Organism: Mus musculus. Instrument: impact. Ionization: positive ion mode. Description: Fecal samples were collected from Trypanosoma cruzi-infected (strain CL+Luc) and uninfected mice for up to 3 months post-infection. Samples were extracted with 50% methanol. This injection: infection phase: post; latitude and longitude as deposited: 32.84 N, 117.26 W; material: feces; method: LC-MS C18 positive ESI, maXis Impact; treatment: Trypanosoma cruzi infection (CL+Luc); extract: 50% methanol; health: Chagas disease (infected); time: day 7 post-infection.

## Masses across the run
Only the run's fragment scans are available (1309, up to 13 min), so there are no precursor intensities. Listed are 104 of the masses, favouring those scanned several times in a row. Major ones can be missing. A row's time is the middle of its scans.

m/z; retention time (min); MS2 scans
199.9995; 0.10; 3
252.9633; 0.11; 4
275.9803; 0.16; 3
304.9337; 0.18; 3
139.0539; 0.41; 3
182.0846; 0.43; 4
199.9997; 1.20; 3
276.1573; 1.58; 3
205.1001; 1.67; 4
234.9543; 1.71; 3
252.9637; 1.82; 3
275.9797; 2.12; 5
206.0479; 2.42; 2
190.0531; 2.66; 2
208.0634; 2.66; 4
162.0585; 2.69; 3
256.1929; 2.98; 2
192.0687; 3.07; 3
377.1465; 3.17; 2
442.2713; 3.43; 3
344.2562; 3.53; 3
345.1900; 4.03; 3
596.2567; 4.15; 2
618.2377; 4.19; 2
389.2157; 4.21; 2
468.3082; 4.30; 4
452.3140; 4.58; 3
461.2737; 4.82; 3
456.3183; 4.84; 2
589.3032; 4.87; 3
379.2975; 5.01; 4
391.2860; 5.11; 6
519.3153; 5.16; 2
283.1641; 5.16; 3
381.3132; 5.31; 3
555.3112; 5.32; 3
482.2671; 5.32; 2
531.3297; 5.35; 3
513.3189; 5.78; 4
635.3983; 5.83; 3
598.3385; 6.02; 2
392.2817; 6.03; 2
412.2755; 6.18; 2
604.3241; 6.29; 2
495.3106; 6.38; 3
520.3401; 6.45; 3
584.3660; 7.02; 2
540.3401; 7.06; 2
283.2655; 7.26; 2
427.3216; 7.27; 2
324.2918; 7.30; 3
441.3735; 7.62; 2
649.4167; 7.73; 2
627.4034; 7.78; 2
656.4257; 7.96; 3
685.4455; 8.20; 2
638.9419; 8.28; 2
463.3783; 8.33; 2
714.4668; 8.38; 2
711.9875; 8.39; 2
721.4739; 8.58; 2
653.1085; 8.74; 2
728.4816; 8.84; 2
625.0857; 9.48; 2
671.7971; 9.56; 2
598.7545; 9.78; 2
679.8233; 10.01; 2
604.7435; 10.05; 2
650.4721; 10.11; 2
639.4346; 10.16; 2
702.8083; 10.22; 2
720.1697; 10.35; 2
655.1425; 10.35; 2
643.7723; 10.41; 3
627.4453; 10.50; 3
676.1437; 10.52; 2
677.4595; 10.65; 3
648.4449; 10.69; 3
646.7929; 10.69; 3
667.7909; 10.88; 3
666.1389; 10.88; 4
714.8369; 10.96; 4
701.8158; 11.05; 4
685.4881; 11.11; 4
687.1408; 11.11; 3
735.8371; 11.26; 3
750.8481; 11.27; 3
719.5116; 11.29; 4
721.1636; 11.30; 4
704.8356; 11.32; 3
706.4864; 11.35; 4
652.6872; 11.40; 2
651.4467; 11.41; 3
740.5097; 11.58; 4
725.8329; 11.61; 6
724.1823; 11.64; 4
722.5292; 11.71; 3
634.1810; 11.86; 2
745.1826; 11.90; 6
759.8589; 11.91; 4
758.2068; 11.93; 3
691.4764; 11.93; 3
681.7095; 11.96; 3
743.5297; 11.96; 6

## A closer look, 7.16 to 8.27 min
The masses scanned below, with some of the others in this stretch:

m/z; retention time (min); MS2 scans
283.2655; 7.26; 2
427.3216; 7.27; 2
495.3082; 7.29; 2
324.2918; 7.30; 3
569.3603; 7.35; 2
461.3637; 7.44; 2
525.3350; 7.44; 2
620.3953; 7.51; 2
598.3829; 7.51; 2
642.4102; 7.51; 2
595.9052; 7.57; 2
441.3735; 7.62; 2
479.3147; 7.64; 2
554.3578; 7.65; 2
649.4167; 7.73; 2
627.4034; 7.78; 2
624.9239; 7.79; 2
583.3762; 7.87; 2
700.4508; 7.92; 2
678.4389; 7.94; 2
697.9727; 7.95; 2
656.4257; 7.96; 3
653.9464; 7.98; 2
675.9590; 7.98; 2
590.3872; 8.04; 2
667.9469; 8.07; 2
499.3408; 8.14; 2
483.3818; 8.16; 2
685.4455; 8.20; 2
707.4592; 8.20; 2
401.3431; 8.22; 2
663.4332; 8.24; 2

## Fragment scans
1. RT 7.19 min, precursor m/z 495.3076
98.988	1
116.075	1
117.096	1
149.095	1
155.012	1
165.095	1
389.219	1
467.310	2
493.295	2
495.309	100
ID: Ion formula probably C26H43N2O7+. This scan alone may not settle the call.

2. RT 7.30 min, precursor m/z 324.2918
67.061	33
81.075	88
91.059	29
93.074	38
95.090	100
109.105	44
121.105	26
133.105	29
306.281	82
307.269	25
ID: Ion formula probably C20H38NO2+. This scan alone may not settle the call. Much of the strong signal is not assigned to this ion.

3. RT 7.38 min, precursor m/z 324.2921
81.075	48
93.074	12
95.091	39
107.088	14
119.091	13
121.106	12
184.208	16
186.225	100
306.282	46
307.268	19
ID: Composition C20H38NO2+; not identified further. Much of the strong signal is not assigned to this ion.

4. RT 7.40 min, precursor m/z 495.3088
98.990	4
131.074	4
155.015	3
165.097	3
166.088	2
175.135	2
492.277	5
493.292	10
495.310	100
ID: Ion formula probably C24H48O8P+. This scan alone may not settle the call.

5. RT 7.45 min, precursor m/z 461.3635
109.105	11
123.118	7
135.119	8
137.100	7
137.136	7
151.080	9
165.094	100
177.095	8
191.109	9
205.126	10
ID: Composition C29H49O4+; not identified further. This scan alone may not settle the call. Much of the strong signal is not assigned to this ion.

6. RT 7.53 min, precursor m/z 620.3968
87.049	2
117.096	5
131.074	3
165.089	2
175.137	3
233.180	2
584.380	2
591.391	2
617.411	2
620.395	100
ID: Mass differences fit 2 H2O to 584.380. No confident formula. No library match.

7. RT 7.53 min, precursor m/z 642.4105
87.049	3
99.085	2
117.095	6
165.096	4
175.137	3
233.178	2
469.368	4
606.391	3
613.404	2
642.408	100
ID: Mass differences fit 2 H2O to 606.391. No confident formula. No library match.

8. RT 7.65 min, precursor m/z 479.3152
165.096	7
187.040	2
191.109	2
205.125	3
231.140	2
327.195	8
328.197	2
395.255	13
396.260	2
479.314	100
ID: C29H44NaO4+; most likely C29H44O4 as [M+Na]+. No structure assigned. Estimated probability 0.77.
Peak assignments:
187.040 = C11H7O3+
191.109 = C12H15O2+
205.125 = C13H17O2+
231.140 = C15H19O2+
395.255 = C24H36NaO3+ loss of C5H8O
479.314 = C29H44NaO4+ (precursor)
Possible structures for C29H44O4 [M+Na]+ (probability):
CC(C)=CC(O)C(O)C(C)=CCCC(C)=CCCC1(C)CCc2c(C)c(O)c(C)c(C)c2O1 (in silico) (8%)
CC(=CCCC(C)=CCCC1(C)CCc2c(C)c(O)c(C)c(C)c2O1)CCC=C(CO)CO (4%)
other (88%)

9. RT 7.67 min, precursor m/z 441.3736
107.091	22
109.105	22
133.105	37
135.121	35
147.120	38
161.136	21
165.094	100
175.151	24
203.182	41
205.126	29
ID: Ion formula probably C30H49O2+. Much of the strong signal is not assigned to this ion.

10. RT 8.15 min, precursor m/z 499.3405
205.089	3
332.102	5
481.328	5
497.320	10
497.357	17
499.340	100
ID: Ion formula probably C29H48NaO5+. This scan alone may not settle the call.

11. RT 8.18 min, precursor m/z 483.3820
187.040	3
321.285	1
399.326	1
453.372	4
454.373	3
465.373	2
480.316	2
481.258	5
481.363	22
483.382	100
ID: Ion formula probably C30H52NaO3+. This scan alone may not settle the call.

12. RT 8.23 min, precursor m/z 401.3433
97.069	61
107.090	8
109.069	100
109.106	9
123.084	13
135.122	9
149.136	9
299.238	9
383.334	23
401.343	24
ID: C27H45O2+; most likely C27H44O2 as [M+H]+. No structure assigned. Much of the strong signal is not assigned to this ion.

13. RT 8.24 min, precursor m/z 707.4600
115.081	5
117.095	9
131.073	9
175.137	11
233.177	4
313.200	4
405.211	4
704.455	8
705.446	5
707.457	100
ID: Ion formula probably C34H68NaO13+. This scan alone may not settle the call.

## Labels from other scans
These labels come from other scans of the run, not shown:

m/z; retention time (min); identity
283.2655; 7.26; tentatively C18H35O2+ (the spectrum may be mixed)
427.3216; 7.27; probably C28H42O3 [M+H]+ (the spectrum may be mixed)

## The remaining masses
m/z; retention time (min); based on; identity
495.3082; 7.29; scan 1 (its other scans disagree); tentatively C26H43N2O7+
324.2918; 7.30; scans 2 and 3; tentatively C20H38NO2+ (the spectrum may be mixed)
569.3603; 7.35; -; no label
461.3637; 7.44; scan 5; probably C29H49O4+ (the spectrum may be mixed)
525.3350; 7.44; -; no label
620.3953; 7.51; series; probably an ethoxylated polymer, one of a series with steps of C2H4O
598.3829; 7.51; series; probably an ethoxylated polymer, one of a series with steps of C2H4O
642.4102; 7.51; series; probably an ethoxylated polymer, one of a series with steps of C2H4O
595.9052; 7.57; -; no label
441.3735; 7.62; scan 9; tentatively C30H49O2+ (the spectrum may be mixed)
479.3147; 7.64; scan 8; probably C29H44O4 [M+Na]+
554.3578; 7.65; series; probably an ethoxylated polymer, one of a series with steps of C2H4O
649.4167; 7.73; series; probably an ethoxylated polymer, one of a series with steps of C2H4O
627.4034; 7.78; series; probably an ethoxylated polymer, one of a series with steps of C2H4O
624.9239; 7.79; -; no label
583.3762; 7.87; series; probably an ethoxylated polymer, one of a series with steps of C2H4O
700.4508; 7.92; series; probably an ethoxylated polymer, one of a series with steps of C2H4O
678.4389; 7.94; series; probably an ethoxylated polymer, one of a series with steps of C2H4O
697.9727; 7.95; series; probably an ethoxylated polymer, one of a series with steps of C2H4O
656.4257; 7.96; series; probably an ethoxylated polymer, one of a series with steps of C2H4O
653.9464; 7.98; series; probably an ethoxylated polymer, one of a series with steps of C2H4O
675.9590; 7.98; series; probably an ethoxylated polymer, one of a series with steps of C2H4O
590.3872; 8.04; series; probably an ethoxylated polymer, one of a series with steps of C2H4O
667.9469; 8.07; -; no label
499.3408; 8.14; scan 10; tentatively C29H48NaO5+
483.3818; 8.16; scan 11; tentatively C30H52NaO3+
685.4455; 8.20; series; probably an ethoxylated polymer, one of a series with steps of C2H4O
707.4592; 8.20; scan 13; tentatively C34H68NaO13+, in a PEG-type series, so probably a contaminant
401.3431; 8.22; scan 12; probably C27H44O2 [M+H]+ (the spectrum may be mixed)
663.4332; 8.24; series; probably an ethoxylated polymer, one of a series with steps of C2H4O